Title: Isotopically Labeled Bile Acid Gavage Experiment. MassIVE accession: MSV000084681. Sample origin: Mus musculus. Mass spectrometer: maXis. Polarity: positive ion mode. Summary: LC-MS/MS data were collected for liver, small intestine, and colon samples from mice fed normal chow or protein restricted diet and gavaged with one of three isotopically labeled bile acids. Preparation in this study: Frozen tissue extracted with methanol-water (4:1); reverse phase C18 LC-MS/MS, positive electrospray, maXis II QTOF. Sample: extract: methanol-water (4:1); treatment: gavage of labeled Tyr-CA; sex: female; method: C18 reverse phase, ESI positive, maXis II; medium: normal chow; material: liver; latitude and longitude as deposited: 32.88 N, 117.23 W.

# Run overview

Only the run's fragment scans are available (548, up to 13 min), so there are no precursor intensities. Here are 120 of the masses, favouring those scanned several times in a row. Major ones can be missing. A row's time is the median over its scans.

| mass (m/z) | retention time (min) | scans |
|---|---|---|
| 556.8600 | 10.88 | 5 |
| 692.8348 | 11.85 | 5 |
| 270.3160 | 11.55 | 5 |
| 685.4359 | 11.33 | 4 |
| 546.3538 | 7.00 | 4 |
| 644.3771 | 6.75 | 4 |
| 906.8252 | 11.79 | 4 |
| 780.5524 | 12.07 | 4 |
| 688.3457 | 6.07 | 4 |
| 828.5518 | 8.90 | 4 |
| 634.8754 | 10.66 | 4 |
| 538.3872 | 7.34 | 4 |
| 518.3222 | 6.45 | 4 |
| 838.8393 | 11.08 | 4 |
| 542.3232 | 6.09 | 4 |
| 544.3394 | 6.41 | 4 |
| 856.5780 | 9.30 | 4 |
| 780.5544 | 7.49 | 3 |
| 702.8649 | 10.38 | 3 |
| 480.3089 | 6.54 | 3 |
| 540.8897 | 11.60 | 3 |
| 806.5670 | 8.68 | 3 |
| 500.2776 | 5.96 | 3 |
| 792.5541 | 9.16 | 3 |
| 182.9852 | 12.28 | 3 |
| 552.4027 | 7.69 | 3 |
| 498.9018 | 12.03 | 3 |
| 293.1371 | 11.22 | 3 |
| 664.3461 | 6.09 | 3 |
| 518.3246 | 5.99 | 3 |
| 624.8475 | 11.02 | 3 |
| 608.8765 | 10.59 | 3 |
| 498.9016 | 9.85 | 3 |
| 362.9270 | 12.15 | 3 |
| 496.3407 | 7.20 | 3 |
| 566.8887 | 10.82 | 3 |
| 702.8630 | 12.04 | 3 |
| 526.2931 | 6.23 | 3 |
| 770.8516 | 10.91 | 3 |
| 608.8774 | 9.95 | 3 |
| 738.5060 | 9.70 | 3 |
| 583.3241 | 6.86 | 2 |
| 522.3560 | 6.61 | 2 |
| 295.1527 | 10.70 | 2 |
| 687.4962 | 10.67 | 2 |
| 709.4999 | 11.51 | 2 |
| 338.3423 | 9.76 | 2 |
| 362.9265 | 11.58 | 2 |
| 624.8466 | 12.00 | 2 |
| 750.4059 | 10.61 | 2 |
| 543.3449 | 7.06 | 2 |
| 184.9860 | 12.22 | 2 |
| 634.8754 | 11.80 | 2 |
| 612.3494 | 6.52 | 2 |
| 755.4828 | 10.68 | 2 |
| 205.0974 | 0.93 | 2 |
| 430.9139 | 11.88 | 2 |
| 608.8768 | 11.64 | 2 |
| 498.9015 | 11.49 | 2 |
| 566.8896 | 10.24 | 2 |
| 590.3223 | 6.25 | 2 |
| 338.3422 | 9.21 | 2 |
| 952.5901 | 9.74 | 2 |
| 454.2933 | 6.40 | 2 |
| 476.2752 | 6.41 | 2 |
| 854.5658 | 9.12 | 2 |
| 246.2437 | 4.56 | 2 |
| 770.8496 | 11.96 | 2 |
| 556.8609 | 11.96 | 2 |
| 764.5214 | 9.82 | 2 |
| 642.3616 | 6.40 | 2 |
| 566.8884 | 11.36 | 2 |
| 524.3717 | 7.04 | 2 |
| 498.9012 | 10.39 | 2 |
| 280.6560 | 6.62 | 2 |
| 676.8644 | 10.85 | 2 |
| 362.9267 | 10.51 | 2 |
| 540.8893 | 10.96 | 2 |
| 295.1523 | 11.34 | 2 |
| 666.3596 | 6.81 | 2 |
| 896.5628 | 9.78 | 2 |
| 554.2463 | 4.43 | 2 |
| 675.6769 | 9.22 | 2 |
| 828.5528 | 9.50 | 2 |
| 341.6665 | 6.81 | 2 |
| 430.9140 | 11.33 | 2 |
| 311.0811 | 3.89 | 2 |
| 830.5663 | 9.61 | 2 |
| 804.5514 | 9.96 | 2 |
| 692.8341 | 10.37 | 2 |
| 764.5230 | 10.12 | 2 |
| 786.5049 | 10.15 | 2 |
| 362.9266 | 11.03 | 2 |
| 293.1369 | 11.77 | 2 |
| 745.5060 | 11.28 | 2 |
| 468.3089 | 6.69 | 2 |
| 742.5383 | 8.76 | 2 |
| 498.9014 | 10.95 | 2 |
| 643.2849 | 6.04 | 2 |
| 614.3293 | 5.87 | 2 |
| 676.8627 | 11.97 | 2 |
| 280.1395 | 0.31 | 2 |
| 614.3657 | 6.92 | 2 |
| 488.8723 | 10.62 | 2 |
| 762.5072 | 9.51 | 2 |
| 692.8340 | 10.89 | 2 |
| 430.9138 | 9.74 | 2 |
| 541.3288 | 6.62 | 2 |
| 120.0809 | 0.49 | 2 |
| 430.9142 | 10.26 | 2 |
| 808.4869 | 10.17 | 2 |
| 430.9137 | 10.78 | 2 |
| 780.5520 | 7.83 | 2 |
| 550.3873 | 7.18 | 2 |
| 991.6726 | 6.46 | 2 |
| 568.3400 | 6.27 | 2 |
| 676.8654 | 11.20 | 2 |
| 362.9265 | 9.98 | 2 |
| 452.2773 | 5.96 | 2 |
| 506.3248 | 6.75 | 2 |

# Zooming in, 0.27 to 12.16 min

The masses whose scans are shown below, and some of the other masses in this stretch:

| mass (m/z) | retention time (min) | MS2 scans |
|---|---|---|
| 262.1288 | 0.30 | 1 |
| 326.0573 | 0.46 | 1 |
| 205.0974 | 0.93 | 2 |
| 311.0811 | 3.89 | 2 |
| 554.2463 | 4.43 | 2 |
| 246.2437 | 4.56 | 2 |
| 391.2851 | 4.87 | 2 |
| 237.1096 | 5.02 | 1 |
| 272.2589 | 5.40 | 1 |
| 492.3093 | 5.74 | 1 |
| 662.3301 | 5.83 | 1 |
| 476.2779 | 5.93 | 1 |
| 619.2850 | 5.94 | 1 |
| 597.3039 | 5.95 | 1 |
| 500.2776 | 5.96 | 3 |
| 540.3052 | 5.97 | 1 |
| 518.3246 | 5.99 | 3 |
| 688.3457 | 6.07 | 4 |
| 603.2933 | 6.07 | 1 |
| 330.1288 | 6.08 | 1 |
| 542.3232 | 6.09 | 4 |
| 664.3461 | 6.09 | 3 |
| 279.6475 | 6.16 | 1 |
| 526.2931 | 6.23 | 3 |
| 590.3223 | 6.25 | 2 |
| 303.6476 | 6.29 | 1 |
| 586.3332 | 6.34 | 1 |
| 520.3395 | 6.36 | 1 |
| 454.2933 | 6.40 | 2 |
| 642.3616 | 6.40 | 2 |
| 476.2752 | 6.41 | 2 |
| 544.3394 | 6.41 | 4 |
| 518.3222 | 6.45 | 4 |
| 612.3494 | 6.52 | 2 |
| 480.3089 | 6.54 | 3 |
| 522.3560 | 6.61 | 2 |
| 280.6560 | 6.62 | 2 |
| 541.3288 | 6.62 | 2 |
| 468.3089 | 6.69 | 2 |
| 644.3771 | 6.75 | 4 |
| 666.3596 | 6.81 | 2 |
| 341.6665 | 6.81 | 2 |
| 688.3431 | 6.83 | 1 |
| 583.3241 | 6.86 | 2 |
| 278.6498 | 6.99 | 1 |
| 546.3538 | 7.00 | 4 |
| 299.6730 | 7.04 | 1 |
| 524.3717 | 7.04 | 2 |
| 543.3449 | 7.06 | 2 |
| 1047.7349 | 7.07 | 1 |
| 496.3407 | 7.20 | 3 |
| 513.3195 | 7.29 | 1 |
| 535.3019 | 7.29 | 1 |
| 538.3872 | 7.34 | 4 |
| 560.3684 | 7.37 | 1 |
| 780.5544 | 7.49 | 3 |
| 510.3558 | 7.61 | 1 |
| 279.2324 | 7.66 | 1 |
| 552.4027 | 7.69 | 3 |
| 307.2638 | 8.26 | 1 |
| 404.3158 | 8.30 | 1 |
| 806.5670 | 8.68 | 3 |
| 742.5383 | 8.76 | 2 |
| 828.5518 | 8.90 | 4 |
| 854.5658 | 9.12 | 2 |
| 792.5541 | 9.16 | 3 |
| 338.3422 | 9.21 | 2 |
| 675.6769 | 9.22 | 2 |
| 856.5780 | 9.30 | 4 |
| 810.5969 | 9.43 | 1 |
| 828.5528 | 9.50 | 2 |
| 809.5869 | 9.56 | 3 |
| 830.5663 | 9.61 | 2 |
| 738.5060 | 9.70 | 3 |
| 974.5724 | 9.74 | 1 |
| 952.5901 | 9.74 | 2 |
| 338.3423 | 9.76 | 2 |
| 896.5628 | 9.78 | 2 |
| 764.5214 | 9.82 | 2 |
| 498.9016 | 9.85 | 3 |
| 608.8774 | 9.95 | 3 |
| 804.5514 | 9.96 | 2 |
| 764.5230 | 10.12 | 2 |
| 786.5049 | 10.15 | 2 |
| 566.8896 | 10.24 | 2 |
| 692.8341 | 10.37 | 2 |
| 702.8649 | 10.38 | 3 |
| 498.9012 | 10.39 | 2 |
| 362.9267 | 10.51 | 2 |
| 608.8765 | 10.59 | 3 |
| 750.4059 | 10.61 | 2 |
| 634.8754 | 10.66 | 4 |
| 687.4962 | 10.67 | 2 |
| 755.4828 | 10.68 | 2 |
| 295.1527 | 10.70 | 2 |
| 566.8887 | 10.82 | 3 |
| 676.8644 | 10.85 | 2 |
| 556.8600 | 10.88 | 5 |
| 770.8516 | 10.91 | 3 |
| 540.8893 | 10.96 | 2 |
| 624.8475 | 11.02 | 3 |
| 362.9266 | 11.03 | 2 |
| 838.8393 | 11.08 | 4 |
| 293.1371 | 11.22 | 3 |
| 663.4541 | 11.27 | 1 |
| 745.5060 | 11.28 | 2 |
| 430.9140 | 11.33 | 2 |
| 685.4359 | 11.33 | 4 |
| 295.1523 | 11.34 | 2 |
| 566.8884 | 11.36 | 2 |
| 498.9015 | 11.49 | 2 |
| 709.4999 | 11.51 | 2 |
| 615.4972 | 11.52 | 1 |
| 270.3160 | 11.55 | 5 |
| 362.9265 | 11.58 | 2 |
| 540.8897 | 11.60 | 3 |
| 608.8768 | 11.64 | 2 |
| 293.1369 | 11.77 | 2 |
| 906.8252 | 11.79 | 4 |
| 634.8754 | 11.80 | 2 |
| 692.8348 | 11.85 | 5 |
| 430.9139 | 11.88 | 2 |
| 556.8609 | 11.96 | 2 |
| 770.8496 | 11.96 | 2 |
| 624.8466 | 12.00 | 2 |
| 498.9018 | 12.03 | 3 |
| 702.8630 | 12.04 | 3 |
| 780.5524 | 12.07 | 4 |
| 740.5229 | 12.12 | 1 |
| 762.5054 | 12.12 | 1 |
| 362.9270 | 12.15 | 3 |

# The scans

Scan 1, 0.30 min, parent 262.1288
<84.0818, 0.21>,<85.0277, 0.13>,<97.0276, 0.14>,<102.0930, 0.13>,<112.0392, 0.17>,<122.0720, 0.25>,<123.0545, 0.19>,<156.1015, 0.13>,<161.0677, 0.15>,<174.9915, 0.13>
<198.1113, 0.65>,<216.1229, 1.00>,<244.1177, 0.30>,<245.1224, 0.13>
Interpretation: Ion formula probably C11H20NO6+. The call may need more than this one scan.
Peak formulas, by exact mass: m/z 84.0818 C5H10N+; m/z 85.0277 C4H5O2+; m/z 97.0276 C5H5O2+; m/z 112.0392 C5H6NO2+; m/z 122.0720 C8H10O+•; m/z 156.1015 C8H14NO2+; m/z 216.1229 C10H18NO4+ (loss of CH2O2); m/z 244.1177 C11H18NO5+ (loss of H2O)

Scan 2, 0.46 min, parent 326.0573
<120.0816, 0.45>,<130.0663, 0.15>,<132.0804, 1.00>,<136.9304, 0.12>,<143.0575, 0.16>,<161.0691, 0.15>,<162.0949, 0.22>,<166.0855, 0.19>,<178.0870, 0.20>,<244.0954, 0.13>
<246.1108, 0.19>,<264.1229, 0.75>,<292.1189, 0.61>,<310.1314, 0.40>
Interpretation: No confident formula. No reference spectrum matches.

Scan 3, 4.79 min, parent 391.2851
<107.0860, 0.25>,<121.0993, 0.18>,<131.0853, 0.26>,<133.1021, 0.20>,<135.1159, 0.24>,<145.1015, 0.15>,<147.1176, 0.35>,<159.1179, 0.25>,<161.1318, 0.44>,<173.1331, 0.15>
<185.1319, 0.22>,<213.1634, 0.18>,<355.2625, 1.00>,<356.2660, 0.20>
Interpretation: Ion C24H39O4+, likely [M+H]+ of C24H38O4; structure open. Likely class: Steroids and steroid derivatives.
Possible structures (probability): 0.16 CC(CCC(=O)O)C1CCC2C3CC(=O)C4CC(O)CCC4(C)C3CCC12C as [M+H]+; 0.06 3beta,7beta-Dihydroxychol-5-en-24-oic Acid, CC(CCC(=O)O)C1CCC2C3C(O)C=C4CC(O)CCC4(C)C3CCC12C as [M+H]+; 0.04 Muricholic acid, CC(CCC(=O)O)C1CCC2C3C(O)C(O)C4CC(O)CCC4(C)C3CCC12C as [M+H-H2O]+; 0.04 12alpha-hydroxy-3-oxo-5beta-cholan-24-oate, CC(CCC(=O)O)C1CCC2C3CCC4CC(=O)CCC4(C)C3CC(O)C12C as [M+H]+; 0.70 something else
Peak formulas, by exact mass: m/z 107.0860 C8H11+; m/z 131.0853 C10H11+; m/z 133.1021 C10H13+; m/z 145.1015 C11H13+; m/z 147.1176 C11H15+; m/z 159.1179 C12H15+; m/z 161.1318 C12H17+; m/z 173.1331 C13H17+; m/z 185.1319 C14H17+; m/z 213.1634 C16H21+; m/z 355.2625 C24H35O2+ (loss of 2 H2O)

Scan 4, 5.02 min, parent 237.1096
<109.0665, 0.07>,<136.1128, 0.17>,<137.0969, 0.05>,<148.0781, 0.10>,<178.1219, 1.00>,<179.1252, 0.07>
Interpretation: Small ions: 137.0969 C9H13O+. No confident formula. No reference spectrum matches.

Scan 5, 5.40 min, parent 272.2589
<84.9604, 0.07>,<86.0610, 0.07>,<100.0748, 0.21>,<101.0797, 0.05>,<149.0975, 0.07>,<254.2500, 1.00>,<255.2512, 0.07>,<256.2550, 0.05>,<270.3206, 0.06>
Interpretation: Ion formula C16H34NO2+; adduct and structure open. This ion alone may not settle the call.

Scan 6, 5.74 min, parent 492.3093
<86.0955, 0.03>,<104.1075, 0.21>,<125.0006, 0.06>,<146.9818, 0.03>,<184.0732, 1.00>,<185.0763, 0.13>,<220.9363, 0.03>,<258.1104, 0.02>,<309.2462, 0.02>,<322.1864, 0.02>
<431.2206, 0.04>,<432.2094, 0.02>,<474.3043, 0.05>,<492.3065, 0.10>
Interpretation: Ion formula probably C24H47NO7P+. The call may need more than this one scan.
Peak formulas, by exact mass: m/z 104.1075 C5H14NO+; m/z 125.0006 C2H6O4P+; m/z 184.0732 C5H15NO4P+; m/z 492.3065 C24H47NO7P+ precursor

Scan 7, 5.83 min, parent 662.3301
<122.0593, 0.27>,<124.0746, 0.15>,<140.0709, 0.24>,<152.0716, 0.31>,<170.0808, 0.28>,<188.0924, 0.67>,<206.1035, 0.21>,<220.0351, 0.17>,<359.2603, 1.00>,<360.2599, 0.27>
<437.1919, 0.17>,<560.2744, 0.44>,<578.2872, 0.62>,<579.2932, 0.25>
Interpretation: Ion formula probably C31H53NO12P+.
Possible structures for C31H52NO12P [M+H]+ (probability): 0.11 CCC=CCC=CCC=CCC=CCC=CCCCC(=O)OCC(O)COP(=O)(O)OCCNCC1(O)OCC(O)C(O)C1O (in silico); 0.05 CCC=CCC=CCC=CCC=CCC=CCCCC(=O)OC(CO)COP(=O)(O)OCCNCC1(O)OCC(O)C(O)C1O (in silico); 0.84 something else
Peak formulas, by exact mass: m/z 122.0593 C7H8NO+; m/z 140.0709 C7H10NO2+; m/z 152.0716 C8H10NO2+; m/z 170.0808 C8H12NO3+; m/z 188.0924 C8H14NO4+; m/z 206.1035 C8H16NO5+; m/z 560.2744 C27H45O10P+•; m/z 578.2872 C30H45NO8P+

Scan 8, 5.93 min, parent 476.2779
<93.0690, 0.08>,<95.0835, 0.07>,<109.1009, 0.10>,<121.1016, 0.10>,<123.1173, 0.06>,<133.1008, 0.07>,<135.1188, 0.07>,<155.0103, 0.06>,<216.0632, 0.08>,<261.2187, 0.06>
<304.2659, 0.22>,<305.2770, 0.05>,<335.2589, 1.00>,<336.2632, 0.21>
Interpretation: Level 3: LPE 18:3 | C23H42NO7P | [M+H]+. The chain is known only by its carbons and double bonds.
Peak formulas, by exact mass: m/z 109.1009 C8H13+; m/z 121.1016 C9H13+; m/z 123.1173 C9H15+; m/z 133.1008 C10H13+; m/z 155.0103 C3H8O5P+; m/z 216.0632 C5H15NO6P+; m/z 335.2589 C21H35O3+

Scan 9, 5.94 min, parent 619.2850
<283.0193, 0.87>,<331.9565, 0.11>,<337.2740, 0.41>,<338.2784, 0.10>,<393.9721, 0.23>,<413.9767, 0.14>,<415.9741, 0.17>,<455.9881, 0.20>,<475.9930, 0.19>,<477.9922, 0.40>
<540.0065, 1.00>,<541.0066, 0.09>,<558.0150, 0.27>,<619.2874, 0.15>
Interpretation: Ion formula C27H49NaO12P+; adduct and structure open. Some main peaks are unassigned, so the spectrum may be mixed.

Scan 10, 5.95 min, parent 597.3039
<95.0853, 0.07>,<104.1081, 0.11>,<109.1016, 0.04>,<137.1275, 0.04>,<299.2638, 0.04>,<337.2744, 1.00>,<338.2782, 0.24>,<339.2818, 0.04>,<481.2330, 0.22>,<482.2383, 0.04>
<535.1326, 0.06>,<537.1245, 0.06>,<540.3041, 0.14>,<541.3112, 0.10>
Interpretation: Tentatively the lipid LPI 18:2 (C27H49O12P, [M+H]+). This scan alone may not settle the call.
Peak formulas, by exact mass: m/z 95.0853 C7H11+; m/z 109.1016 C8H13+; m/z 337.2744 C21H37O3+

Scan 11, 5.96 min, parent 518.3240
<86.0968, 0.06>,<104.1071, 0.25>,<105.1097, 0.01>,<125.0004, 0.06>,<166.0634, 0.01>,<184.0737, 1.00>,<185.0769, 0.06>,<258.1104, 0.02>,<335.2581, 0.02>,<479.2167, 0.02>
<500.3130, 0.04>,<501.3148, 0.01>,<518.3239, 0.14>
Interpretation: LPC 18:3, C26H48NO7P, [M+H]+; lysophosphatidylcholine by its class-specific fragments. Double-bond position and branching are not determined.
Peak formulas, by exact mass: m/z 86.0968 C5H12N+; m/z 104.1071 C5H14NO+; m/z 125.0004 C2H6O4P+; m/z 184.0737 C5H15NO4P+; m/z 500.3130 C26H47NO6P+ (loss of H2O); m/z 518.3239 C26H49NO7P+ precursor

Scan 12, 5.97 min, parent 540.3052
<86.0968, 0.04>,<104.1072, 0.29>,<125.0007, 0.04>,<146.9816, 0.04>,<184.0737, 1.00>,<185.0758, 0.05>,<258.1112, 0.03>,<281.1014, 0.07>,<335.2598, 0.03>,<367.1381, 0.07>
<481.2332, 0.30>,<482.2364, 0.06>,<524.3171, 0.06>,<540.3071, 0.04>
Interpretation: Comes out with scan 11, and the two masses fit one molecule, C26H48NO7P, as [M+H]+ there and [M+Na]+ here. The ion is then C26H48NNaO7P+.
Peak formulas, by exact mass: m/z 86.0968 C5H12N+; m/z 104.1072 C5H14NO+; m/z 146.9816 C2H5NaO4P+; m/z 481.2332 C23H39NaO7P+ (loss of C3H9N); m/z 540.3071 C26H48NNaO7P+ precursor

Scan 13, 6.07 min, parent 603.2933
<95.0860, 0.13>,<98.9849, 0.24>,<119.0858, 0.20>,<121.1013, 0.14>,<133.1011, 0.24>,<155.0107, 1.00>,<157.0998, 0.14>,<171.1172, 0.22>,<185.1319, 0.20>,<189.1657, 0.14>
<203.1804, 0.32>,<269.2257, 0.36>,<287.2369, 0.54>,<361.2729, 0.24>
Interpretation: Ion formula probably C29H48O11P+.
Peak formulas, by exact mass: m/z 95.0860 C7H11+; m/z 98.9849 H4O4P+; m/z 119.0858 C9H11+; m/z 121.1013 C9H13+; m/z 133.1011 C10H13+; m/z 155.0107 C3H8O5P+; m/z 171.1172 C13H15+; m/z 185.1319 C14H17+; m/z 203.1804 C15H23+; m/z 269.2257 C20H29+; m/z 287.2369 C20H31O+; m/z 361.2729 C23H37O3+

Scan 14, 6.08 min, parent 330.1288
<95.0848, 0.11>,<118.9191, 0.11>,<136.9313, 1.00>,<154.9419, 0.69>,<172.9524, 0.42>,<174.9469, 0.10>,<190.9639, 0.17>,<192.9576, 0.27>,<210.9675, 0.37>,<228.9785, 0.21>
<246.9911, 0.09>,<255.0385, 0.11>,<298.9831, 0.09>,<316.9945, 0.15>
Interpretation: No confident formula. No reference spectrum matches.

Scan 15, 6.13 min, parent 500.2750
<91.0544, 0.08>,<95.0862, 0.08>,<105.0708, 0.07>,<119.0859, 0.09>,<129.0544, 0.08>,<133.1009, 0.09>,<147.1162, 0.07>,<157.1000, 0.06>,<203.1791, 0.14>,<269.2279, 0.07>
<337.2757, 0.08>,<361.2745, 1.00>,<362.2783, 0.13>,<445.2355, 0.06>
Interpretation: Ion formula probably C27H38N3O6+. This scan alone may not settle the call.

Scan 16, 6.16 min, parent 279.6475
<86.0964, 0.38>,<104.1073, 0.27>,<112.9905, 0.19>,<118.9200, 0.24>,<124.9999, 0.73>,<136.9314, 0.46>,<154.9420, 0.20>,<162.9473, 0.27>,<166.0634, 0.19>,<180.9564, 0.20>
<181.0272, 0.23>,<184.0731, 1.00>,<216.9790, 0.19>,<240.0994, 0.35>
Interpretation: No confident formula. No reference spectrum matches.

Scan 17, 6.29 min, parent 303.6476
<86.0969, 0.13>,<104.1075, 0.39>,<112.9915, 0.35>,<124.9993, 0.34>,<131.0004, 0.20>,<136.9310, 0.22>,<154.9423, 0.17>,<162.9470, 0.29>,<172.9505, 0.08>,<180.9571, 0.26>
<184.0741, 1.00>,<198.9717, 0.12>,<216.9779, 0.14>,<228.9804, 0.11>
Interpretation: Small ions: 86.0969 C5H12N+. No confident formula. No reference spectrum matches.

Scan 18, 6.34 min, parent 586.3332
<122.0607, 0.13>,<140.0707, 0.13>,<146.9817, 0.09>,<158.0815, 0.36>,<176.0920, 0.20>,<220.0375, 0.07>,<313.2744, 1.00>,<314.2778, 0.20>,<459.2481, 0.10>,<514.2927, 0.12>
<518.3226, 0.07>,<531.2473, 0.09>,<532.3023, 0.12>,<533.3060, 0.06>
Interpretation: Ion C26H53NO11P+, likely [M+H]+ of C26H52NO11P; structure open. Likely class: Glycerophospholipids.
Peak formulas, by exact mass: m/z 122.0607 C7H8NO+; m/z 140.0707 C7H10NO2+; m/z 158.0815 C7H12NO3+; m/z 176.0920 C7H14NO4+; m/z 220.0375 C7H11NO5P+; m/z 313.2744 C19H37O3+; m/z 514.2927 C26H45NO7P+; m/z 532.3023 C26H47NO8P+ (loss of 3 H2O)

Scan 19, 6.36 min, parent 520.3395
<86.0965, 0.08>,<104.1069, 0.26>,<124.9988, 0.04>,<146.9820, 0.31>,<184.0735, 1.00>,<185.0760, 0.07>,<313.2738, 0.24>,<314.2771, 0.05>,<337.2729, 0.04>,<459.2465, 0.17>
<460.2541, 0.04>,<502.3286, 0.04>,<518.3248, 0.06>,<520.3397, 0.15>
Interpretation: Tentatively the lipid LPC 18:2 (C26H50NO7P, [M+H]+).
Peak formulas, by exact mass: m/z 86.0965 C5H12N+; m/z 104.1069 C5H14NO+; m/z 184.0735 C5H15NO4P+; m/z 313.2738 C19H37O3+; m/z 502.3286 C26H49NO6P+ (loss of H2O); m/z 520.3397 C26H51NO7P+ precursor

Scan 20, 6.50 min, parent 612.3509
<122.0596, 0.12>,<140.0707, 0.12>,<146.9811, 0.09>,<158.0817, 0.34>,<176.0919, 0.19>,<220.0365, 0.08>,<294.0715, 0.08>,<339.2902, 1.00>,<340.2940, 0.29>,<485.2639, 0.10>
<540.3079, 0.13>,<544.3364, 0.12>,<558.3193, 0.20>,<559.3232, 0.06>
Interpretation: Ion formula probably C28H55NO11P+.
Peak formulas, by exact mass: m/z 122.0596 C7H8NO+; m/z 140.0707 C7H10NO2+; m/z 158.0817 C7H12NO3+; m/z 176.0919 C7H14NO4+; m/z 220.0365 C7H11NO5P+; m/z 339.2902 C21H39O3+; m/z 540.3079 C28H47NO7P+; m/z 558.3193 C28H49NO8P+ (loss of 3 H2O)

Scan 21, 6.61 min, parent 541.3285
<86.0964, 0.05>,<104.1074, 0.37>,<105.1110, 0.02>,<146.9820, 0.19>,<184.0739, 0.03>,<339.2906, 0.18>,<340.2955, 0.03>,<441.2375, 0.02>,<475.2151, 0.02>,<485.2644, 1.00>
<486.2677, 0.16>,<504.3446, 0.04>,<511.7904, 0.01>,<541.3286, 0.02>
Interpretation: Small ions: 104.1074 C5H14NO+, 86.0964 C5H12N+. No confident formula. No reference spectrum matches.

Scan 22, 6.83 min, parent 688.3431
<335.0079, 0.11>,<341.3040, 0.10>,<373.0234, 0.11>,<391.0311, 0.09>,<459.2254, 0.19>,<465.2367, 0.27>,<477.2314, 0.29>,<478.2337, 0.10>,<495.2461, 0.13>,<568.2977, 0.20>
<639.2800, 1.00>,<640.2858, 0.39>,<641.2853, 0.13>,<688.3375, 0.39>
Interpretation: Formula candidates: C35H50N3O11+, score 0.12. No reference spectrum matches.

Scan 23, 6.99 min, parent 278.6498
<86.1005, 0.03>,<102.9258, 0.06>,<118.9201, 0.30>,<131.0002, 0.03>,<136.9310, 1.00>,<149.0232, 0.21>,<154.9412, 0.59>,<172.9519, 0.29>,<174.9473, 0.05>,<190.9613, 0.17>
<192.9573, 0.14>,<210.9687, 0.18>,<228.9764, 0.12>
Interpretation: Likely inorganic or metal-containing ion.

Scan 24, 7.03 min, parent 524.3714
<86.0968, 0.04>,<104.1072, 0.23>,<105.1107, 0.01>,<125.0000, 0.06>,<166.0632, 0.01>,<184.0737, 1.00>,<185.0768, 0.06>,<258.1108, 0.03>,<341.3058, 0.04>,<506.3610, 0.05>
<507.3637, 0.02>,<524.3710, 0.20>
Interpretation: lysophosphatidylcholine; LPC 18:0; C26H54NO7P; [M+H]+.
Peak formulas, by exact mass: m/z 86.0968 C5H12N+; m/z 104.1072 C5H14NO+; m/z 125.0000 C2H6O4P+; m/z 184.0737 C5H15NO4P+; m/z 341.3058 C21H41O3+; m/z 506.3610 C26H53NO6P+ (loss of H2O); m/z 524.3710 C26H55NO7P+ precursor

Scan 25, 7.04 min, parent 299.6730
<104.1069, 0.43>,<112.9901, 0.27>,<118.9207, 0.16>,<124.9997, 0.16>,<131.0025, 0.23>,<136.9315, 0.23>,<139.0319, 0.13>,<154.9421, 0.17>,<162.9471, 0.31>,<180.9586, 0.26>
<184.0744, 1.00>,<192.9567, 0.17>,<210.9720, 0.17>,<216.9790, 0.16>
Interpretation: No confident formula. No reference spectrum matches.

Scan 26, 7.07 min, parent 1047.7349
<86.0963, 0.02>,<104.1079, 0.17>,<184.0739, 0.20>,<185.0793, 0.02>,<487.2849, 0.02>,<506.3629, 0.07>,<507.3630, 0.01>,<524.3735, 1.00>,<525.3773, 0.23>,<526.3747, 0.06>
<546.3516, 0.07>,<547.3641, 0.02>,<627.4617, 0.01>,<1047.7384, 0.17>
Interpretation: Elutes with scan 24, and together they fit one molecule, C26H54NO7P, as [M+H]+ there and [2M+H]+ here. So this ion is probably C52H109N2O14P2+.

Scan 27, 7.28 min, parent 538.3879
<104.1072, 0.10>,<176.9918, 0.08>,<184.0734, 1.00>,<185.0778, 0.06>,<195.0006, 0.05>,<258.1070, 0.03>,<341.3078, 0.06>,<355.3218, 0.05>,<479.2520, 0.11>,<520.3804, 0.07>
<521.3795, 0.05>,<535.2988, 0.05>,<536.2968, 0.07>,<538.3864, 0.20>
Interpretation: [M+H]+ of LPC 19:0, C27H56NO7P (rule-based lipid annotation). Branching and the place of the chain on the backbone are not determined.
Peak formulas, by exact mass: m/z 104.1072 C5H14NO+; m/z 184.0734 C5H15NO4P+; m/z 355.3218 C22H43O3+; m/z 538.3864 C27H57NO7P+ precursor

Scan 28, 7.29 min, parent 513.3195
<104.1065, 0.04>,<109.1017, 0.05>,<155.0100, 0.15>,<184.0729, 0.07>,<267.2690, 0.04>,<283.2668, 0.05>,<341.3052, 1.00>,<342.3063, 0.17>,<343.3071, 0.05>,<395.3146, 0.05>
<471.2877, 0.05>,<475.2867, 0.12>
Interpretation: Likely the lipid LPG 18:0 (C24H49O9P, [M+H]+).
Peak formulas, by exact mass: m/z 109.1017 C8H13+; m/z 155.0100 C3H8O5P+; m/z 267.2690 C18H35O+; m/z 341.3052 C21H41O3+

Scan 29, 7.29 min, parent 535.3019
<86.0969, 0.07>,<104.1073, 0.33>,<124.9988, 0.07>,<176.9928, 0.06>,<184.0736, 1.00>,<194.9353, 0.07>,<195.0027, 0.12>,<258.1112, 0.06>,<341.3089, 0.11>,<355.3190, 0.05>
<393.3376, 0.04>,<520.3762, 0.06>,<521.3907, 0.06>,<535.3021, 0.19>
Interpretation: Comes out with scan 28, and the two masses fit one molecule, C24H49O9P, as [M+H]+ there and [M+Na]+ here. Going by this scan only: Small ions: 104.1073 C5H14NO+, 86.0969 C5H12N+. No confident formula. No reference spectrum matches.

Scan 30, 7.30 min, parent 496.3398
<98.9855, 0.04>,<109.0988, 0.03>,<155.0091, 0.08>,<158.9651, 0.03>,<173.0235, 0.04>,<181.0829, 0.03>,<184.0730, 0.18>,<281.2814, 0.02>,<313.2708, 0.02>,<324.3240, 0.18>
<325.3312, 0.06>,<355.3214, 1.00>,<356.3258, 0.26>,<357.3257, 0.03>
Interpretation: Ion formula C24H51NO7P+; adduct and structure open. Likely class: Glycerophospholipids. This scan alone may not settle the call.
Peak formulas, by exact mass: m/z 184.0730 C5H15NO4P+; m/z 355.3214 C22H43O3+

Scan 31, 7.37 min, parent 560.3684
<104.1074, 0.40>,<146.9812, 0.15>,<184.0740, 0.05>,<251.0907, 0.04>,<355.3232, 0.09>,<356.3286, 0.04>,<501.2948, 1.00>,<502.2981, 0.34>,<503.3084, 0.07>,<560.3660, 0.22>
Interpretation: Elutes with scan 27, and the two masses fit one molecule, C27H56NO7P, as [M+H]+ there and [M+Na]+ here. Tentatively the lipid LPC 19:0 (C27H56NO7P, [M+Na]+).
Peak formulas, by exact mass: m/z 104.1074 C5H14NO+; m/z 146.9812 C2H5NaO4P+; m/z 501.2948 C24H47NaO7P+ (loss of C3H9N); m/z 560.3660 C27H56NNaO7P+ precursor

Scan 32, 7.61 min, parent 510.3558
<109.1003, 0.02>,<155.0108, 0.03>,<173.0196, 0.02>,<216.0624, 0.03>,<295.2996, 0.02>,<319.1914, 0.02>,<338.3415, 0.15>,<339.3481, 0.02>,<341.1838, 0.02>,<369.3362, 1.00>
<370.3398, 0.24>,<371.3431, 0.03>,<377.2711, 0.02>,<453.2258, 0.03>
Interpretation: Lipid: LPE 20:0 (C25H52NO7P, [M+H]+).
Peak formulas, by exact mass: m/z 338.3415 C22H44NO+; m/z 369.3362 C23H45O3+

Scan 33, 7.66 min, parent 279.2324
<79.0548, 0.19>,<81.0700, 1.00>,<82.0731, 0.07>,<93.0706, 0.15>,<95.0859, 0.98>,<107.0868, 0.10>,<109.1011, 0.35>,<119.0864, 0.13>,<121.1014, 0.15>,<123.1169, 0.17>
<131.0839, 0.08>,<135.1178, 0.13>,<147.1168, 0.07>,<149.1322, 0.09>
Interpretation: Likely the lipid FA 18:3 (C18H30O2, [M+H]+).
Peak formulas, by exact mass: m/z 79.0548 C6H7+; m/z 81.0700 C6H9+; m/z 93.0706 C7H9+; m/z 95.0859 C7H11+; m/z 109.1011 C8H13+; m/z 119.0864 C9H11+; m/z 121.1014 C9H13+; m/z 123.1169 C9H15+; m/z 135.1178 C10H15+; m/z 147.1168 C11H15+; m/z 149.1322 C11H17+

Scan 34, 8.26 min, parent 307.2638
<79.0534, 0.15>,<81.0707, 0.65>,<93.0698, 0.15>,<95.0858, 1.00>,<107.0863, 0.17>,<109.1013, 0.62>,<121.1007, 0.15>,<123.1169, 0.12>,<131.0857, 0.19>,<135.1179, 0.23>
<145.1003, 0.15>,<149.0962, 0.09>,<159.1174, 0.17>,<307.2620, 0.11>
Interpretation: Ion C20H35O2+, likely [M+H]+ of C20H34O2; structure open. Likely class: Fatty Acyls.
Peak formulas, by exact mass: m/z 79.0534 C6H7+; m/z 81.0707 C6H9+; m/z 93.0698 C7H9+; m/z 95.0858 C7H11+; m/z 107.0863 C8H11+; m/z 109.1013 C8H13+; m/z 121.1007 C9H13+; m/z 123.1169 C9H15+; m/z 131.0857 C10H11+; m/z 135.1179 C10H15+; m/z 149.0962 C10H13O+; m/z 159.1174 C12H15+; m/z 307.2620 C20H35O2+ precursor

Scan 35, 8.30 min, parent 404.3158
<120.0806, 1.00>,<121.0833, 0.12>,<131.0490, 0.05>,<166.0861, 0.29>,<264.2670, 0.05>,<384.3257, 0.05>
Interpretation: Likely Phe-C16:0, CCCCCCCCCCCCCCCC(=O)NC(Cc1ccccc1)C(=O)O or a close isomer (C25H41NO3, [M+H]+). Likely class: Carboxylic acids and derivatives.
Peak formulas, by exact mass: m/z 120.0806 C8H10N+; m/z 131.0490 C9H7O+; m/z 166.0861 C9H12NO2+

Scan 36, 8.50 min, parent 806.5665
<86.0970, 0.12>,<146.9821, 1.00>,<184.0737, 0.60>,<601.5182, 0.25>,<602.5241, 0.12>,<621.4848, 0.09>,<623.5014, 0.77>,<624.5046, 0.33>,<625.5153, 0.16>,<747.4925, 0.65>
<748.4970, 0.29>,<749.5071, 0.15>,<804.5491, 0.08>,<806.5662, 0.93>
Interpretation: Ion formula probably C44H82NNaO8P+. Likely class: Glycerophospholipids.
Peak formulas, by exact mass: m/z 86.0970 C5H12N+; m/z 146.9821 C2H5NaO4P+; m/z 747.4925 C41H73NaO8P+ (loss of C3H9N); m/z 749.5071 C41H75NaO8P+ (loss of C3H7N); m/z 806.5662 C44H82NNaO8P+ precursor

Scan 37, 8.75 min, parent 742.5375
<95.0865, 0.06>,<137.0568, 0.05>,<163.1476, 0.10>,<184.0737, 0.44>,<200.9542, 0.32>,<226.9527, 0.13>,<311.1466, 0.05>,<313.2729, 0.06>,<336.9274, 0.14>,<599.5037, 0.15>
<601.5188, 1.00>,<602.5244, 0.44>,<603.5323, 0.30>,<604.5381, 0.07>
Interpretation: Ion formula probably C41H77NO8P+. Likely class: Glycerophospholipids. This scan alone may not settle the call.
Peak formulas, by exact mass: m/z 95.0865 C7H11+; m/z 163.1476 C12H19+; m/z 184.0737 C5H15NO4P+; m/z 313.2729 C19H37O3+; m/z 599.5037 C39H67O4+; m/z 601.5188 C39H69O4+

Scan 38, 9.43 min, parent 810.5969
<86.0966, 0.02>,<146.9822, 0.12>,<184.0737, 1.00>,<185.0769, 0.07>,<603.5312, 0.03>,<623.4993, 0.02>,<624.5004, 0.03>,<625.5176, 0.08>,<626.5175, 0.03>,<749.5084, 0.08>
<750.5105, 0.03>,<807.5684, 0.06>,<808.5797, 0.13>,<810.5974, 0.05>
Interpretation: Ion formula probably C44H86NNaO8P+. This scan alone may not settle the call.
Peak formulas, by exact mass: m/z 146.9822 C2H5NaO4P+; m/z 810.5974 C44H86NNaO8P+ precursor

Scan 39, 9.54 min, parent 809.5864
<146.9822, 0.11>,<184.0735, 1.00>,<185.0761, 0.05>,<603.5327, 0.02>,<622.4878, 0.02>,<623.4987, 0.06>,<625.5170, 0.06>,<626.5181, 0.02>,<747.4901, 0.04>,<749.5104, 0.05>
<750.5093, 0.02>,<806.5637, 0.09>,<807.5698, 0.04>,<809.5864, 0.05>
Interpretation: Ion formula probably C44H84NNaO8P+. Likely class: Glycerophospholipids. The selected precursor is its M+1 isotope peak.

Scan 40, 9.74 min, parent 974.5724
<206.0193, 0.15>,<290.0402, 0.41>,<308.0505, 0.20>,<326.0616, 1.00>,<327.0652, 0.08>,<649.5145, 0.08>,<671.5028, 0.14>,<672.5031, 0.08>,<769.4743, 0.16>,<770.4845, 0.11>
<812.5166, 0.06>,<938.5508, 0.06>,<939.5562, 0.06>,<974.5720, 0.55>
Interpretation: Ion C51H86NNaO13P+, likely [M+Na]+ of C51H86NO13P; structure open. This ion alone may not settle the call.
Peak formulas, by exact mass: m/z 206.0193 C4H10NNaO5P+; m/z 290.0402 C8H14NNaO7P+; m/z 974.5720 C51H86NNaO13P+ precursor

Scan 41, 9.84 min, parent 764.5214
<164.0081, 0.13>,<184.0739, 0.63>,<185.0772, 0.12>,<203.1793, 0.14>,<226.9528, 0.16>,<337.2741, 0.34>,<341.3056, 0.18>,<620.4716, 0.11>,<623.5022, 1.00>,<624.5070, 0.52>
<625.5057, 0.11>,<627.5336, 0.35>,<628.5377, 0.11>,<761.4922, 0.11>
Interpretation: Ion formula C43H75NO8P+; adduct and structure open.

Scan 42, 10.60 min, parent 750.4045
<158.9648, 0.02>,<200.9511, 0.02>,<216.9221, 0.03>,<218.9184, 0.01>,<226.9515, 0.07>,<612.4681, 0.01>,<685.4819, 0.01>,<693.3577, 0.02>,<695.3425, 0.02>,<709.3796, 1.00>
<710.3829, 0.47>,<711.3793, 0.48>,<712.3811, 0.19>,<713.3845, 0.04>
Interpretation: Formula candidates: C37H61NNaO13+, score 0.28. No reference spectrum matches.

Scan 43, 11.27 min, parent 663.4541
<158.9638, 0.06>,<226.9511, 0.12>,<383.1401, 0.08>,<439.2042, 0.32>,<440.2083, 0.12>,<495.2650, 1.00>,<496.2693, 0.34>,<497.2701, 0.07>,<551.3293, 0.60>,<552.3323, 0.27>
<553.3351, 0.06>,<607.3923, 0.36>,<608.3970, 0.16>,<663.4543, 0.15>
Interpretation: C42H63O4P, seen as [M+H]+. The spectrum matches Tris(2,4-di-tert-butylphenyl)phosphate, CC(C)(C)c1ccc(OP(=O)(Oc2ccc(C(C)(C)C)cc2C(C)(C)C)Oc2ccc(C(C)(C)C)cc2C(C)(C)C)c(C(C)(C)C)c1 (MSI level 2). Isomers are not excluded. Compound class: Organic acids and derivatives / Organic phosphoric acids and derivatives.
Peak formulas, by exact mass: m/z 383.1401 C22H24O4P+; m/z 439.2042 C26H32O4P+; m/z 495.2650 C30H40O4P+; m/z 551.3293 C34H48O4P+; m/z 607.3923 C38H56O4P+ (loss of C4H8); m/z 663.4543 C42H64O4P+ precursor

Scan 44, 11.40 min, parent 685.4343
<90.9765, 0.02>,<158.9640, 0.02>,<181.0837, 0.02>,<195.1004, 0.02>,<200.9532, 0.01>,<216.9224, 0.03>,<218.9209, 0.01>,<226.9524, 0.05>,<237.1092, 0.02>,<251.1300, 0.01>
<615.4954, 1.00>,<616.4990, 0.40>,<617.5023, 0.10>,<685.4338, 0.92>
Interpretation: Elutes with scan 43, and together they fit one molecule, C42H63O4P, as [M+H]+ there and [M+Na]+ here. That would make the ion C42H63NaO4P+.

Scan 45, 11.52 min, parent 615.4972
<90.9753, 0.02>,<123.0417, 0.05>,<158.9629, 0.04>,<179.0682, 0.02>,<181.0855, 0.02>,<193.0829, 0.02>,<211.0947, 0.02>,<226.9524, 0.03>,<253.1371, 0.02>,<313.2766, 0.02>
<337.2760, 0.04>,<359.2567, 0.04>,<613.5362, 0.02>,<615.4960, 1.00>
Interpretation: Ion formula probably C37H68NaO5+.

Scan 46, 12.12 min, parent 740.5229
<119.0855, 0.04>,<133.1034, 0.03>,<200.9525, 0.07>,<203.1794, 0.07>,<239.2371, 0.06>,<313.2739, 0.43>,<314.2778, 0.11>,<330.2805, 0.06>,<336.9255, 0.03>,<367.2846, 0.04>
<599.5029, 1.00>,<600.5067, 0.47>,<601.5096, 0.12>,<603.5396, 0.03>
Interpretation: Fragments are those of a phosphatidylethanolamine. Mass fits PE 36:4, C41H74NO8P, as [M+H]+. Sum composition; the individual chains are not resolved.
Peak formulas, by exact mass: m/z 119.0855 C9H11+; m/z 203.1794 C15H23+; m/z 239.2371 C16H31O+; m/z 313.2739 C19H37O3+; m/z 330.2805 C22H36NO+; m/z 599.5029 C39H67O4+

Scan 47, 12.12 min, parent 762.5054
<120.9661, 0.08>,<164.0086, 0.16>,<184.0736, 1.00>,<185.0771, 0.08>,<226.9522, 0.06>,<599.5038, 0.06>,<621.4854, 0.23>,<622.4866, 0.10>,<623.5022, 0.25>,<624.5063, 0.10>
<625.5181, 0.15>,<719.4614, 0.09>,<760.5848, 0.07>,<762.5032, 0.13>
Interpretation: Elutes with scan 46, and the two masses fit one molecule, C41H74NO8P, as [M+H]+ there and [M+Na]+ here. So this ion is probably C41H74NNaO8P+.
Peak formulas, by exact mass: m/z 164.0086 C2H8NNaO4P+; m/z 621.4854 C39H66NaO4+; m/z 625.5181 C39H70NaO4+; m/z 719.4614 C39H69NaO8P+ (loss of C2H5N); m/z 762.5032 C41H74NNaO8P+ precursor

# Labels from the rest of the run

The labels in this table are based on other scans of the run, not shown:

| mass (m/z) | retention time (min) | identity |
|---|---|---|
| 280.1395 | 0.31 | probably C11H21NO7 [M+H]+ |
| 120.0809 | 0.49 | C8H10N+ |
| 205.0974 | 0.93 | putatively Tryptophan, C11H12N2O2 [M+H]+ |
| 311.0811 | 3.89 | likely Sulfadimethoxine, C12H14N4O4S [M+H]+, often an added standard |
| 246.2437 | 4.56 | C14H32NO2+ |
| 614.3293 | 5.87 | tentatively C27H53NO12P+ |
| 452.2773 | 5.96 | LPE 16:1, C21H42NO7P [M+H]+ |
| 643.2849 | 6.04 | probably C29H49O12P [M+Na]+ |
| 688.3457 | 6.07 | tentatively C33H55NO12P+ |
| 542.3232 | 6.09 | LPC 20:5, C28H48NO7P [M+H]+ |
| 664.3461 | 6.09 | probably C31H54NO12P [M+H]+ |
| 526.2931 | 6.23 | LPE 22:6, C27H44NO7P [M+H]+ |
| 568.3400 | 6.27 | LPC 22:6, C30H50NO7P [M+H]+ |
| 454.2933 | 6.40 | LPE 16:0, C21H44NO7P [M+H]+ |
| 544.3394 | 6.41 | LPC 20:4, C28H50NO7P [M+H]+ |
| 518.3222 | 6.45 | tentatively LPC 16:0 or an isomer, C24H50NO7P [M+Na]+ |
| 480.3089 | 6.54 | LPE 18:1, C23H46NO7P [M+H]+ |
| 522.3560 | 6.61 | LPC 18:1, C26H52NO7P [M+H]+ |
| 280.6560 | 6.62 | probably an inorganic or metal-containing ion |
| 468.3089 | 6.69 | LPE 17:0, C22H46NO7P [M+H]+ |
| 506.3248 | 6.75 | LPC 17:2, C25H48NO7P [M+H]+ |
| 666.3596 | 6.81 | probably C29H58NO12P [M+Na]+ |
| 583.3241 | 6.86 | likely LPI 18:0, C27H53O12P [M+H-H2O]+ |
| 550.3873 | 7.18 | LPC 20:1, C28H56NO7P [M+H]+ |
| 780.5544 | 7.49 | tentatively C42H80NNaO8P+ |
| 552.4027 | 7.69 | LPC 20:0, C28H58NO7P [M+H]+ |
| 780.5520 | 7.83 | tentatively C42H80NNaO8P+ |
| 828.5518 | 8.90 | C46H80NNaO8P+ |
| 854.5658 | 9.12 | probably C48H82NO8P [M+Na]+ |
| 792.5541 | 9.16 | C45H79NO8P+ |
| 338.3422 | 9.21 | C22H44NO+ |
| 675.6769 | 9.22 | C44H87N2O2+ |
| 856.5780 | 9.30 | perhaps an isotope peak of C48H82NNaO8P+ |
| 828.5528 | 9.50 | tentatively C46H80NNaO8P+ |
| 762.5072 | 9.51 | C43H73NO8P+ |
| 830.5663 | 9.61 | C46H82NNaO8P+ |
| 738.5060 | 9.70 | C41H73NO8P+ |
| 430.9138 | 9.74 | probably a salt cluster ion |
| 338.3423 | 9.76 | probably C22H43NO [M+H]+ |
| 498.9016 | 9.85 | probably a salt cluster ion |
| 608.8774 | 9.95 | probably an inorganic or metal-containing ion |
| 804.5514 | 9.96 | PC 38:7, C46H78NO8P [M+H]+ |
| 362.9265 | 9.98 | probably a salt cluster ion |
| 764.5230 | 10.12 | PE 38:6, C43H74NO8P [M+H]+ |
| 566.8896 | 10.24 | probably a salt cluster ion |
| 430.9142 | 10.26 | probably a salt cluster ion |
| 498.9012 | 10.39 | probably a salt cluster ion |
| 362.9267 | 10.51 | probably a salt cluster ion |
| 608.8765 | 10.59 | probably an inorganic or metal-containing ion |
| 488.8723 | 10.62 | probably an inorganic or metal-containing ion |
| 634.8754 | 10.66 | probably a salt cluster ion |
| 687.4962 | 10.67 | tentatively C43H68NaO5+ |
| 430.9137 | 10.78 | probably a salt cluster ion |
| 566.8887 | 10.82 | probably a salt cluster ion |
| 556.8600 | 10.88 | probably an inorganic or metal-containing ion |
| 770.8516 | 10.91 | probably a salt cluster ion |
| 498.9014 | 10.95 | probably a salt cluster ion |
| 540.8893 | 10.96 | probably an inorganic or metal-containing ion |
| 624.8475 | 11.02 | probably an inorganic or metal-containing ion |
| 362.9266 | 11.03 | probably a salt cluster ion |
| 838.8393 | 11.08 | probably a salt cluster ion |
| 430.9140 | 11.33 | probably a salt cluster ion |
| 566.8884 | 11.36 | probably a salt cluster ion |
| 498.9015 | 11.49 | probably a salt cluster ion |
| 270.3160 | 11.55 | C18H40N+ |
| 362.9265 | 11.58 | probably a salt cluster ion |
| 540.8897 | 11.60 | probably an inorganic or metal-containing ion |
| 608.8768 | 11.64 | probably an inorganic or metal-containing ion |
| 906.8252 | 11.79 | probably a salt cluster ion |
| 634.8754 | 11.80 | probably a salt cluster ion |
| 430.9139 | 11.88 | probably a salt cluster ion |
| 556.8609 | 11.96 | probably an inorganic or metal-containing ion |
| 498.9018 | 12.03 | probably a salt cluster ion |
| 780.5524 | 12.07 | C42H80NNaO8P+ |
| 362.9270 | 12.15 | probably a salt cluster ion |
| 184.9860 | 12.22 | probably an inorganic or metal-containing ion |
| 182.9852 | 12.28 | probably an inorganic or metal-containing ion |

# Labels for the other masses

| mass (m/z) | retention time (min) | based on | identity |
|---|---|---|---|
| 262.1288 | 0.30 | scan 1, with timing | probably [M+H-H2O]+ of the molecule that gives 280.1395 (C11H21NO7) |
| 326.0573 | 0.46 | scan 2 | unknown |
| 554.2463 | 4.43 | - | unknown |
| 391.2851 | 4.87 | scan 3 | probably C24H38O4 [M+H]+ |
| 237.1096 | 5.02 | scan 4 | unknown |
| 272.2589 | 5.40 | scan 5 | probably C16H34NO2+ |
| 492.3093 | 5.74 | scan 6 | tentatively C24H47NO7P+ |
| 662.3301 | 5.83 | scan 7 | tentatively C31H53NO12P+ |
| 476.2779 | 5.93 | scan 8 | LPE 18:3, C23H42NO7P [M+H]+ |
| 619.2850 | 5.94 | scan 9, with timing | probably [M+Na]+ of the molecule that gives 597.3039 (tentatively LPI 18:2) |
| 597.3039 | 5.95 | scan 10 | tentatively LPI 18:2, C27H49O12P [M+H]+ |
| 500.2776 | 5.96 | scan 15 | tentatively C27H38N3O6+ |
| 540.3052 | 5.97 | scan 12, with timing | probably [M+Na]+ of the molecule that gives 518.3246 (LPC 18:3) |
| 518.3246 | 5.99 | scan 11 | LPC 18:3, C26H48NO7P [M+H]+ |
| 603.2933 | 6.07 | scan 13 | tentatively C29H48O11P+ |
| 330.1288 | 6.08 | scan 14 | unknown |
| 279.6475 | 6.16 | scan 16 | unknown |
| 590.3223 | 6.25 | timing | probably [M+Na]+ of the molecule that gives 568.3400 (LPC 22:6) |
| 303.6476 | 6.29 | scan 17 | unknown |
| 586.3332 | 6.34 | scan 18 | probably C26H52NO11P [M+H]+ |
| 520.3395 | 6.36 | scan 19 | tentatively LPC 18:2, C26H50NO7P [M+H]+ |
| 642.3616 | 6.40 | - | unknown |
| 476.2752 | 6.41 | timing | probably [M+Na]+ of the molecule that gives 454.2933 (LPE 16:0) |
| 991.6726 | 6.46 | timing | probably [2M+H]+ of the molecule that gives 518.3222 (tentatively LPC 16:0 or an isomer) |
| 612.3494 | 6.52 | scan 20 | tentatively C28H55NO11P+ |
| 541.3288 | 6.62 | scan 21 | unknown |
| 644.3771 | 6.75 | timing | probably [M+H]+ of the molecule that gives 666.3596 (C29H58NO12P) |
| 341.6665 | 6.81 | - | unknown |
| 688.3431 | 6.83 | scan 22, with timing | probably [M+2Na-H]+ of the molecule that gives 666.3596 (C29H58NO12P) |
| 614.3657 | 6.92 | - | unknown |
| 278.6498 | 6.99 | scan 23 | probably an inorganic or metal-containing ion |
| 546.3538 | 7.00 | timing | probably [M+Na]+ of the molecule that gives 524.3717 (LPC 18:0) |
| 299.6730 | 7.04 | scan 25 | unknown |
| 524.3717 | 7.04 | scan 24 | LPC 18:0, C26H54NO7P [M+H]+ |
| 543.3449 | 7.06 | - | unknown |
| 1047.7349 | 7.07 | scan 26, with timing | probably [2M+H]+ of the molecule that gives 524.3717 (LPC 18:0) |
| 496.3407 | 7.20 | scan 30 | probably C24H51NO7P+ |
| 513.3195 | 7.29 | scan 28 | likely LPG 18:0, C24H49O9P [M+H]+ |
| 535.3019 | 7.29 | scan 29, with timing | probably [M+Na]+ of the molecule that gives 513.3195 (likely LPG 18:0) |
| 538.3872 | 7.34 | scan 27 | LPC 19:0, C27H56NO7P [M+H]+ |
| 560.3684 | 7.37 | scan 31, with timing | probably [M+Na]+ of the molecule that gives 538.3872 (LPC 19:0) |
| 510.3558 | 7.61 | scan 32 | LPE 20:0, C25H52NO7P [M+H]+ |
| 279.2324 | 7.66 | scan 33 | likely FA 18:3, C18H30O2 [M+H]+ |
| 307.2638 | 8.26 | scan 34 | probably C20H34O2 [M+H]+ |
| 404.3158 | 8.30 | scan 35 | likely Phe-C16:0 or an isomer, C25H41NO3 [M+H]+ |
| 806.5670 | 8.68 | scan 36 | tentatively C44H82NNaO8P+ |
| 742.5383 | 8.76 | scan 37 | tentatively C41H77NO8P+ |
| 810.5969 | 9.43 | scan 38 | tentatively C44H86NNaO8P+ |
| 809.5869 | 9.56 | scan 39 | perhaps an isotope peak of C44H84NNaO8P+ |
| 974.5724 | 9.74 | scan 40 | probably C51H86NO13P [M+Na]+ |
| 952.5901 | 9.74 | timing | probably [M+H]+ of the molecule that gives 974.5724 (C51H86NO13P) |
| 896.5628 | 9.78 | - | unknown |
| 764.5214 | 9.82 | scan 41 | probably C43H75NO8P+ |
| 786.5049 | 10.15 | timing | probably [M+Na]+ of the molecule that gives 764.5230 (PE 38:6) |
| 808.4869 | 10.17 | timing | probably [M+2Na-H]+ of the molecule that gives 764.5230 (PE 38:6) |
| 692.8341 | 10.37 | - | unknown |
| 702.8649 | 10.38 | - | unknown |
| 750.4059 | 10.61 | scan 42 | unknown |
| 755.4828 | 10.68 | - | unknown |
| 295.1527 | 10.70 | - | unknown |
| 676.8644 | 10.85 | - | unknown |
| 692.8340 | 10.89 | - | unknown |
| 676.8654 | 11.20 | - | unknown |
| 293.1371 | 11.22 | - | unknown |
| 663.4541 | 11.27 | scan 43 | putatively Tris(2,4-di-tert-butylphenyl)phosphate, C42H63O4P [M+H]+, usually a lab contaminant |
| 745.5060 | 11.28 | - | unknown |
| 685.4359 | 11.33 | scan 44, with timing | probably [M+Na]+ of the molecule that gives 663.4541 (putatively Tris(2,4-di-tert-butylphenyl)phosphate), usually a lab contaminant |
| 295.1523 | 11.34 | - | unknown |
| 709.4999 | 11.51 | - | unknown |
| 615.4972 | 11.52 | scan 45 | tentatively C37H68NaO5+ |
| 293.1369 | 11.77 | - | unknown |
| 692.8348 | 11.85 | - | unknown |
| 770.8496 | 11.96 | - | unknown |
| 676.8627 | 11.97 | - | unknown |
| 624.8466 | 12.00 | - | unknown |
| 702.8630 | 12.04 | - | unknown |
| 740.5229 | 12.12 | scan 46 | PE 36:4, C41H74NO8P [M+H]+ |
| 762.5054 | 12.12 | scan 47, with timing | probably [M+Na]+ of the molecule that gives 740.5229 (PE 36:4) |

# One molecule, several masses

- At 0.31 min, 2 masses probably come from one molecule, C11H21NO7: 280.1395 [M+H]+ and 262.1288 [M+H-H2O]+.
- At 5.95 min, 2 masses probably come from one molecule, tentatively LPI 18:2 (C27H49O12P): 597.3039 [M+H]+ and 619.2850 [M+Na]+.
- At 5.99 min, 2 masses probably come from one molecule, LPC 18:3 (C26H48NO7P): 518.3246 [M+H]+ and 540.3052 [M+Na]+.
- At 6.27 min, 2 masses probably come from one molecule, LPC 22:6 (C30H50NO7P): 568.3400 [M+H]+ and 590.3223 [M+Na]+.
- At 6.40 min, 2 masses probably come from one molecule, LPE 16:0 (C21H44NO7P): 454.2933 [M+H]+ and 476.2752 [M+Na]+.
- At 6.45 min, 2 masses probably come from one molecule, tentatively LPC 16:0 or an isomer (C24H50NO7P): 518.3222 [M+Na]+ and 991.6726 [2M+H]+.
- At 6.81 min, 3 masses probably come from one molecule, C29H58NO12P: 666.3596 [M+Na]+, 644.3771 [M+H]+ and 688.3431 [M+2Na-H]+.
- At 7.04 min, 3 masses probably come from one molecule, LPC 18:0 (C26H54NO7P): 524.3717 [M+H]+, 546.3538 [M+Na]+ and 1047.7349 [2M+H]+.
- At 7.29 min, 2 masses probably come from one molecule, likely LPG 18:0 (C24H49O9P): 513.3195 [M+H]+ and 535.3019 [M+Na]+.
- At 7.34 min, 2 masses probably come from one molecule, LPC 19:0 (C27H56NO7P): 538.3872 [M+H]+ and 560.3684 [M+Na]+.
- At 9.74 min, 2 masses probably come from one molecule, C51H86NO13P: 974.5724 [M+Na]+ and 952.5901 [M+H]+.
- At 10.12 min, 3 masses probably come from one molecule, PE 38:6 (C43H74NO8P): 764.5230 [M+H]+, 786.5049 [M+Na]+ and 808.4869 [M+2Na-H]+.
- At 11.27 min, 2 masses probably come from one molecule, putatively Tris(2,4-di-tert-butylphenyl)phosphate (C42H63O4P), usually a lab contaminant: 663.4541 [M+H]+ and 685.4359 [M+Na]+.
- At 12.12 min, 2 masses probably come from one molecule, PE 36:4 (C41H74NO8P): 740.5229 [M+H]+ and 762.5054 [M+Na]+.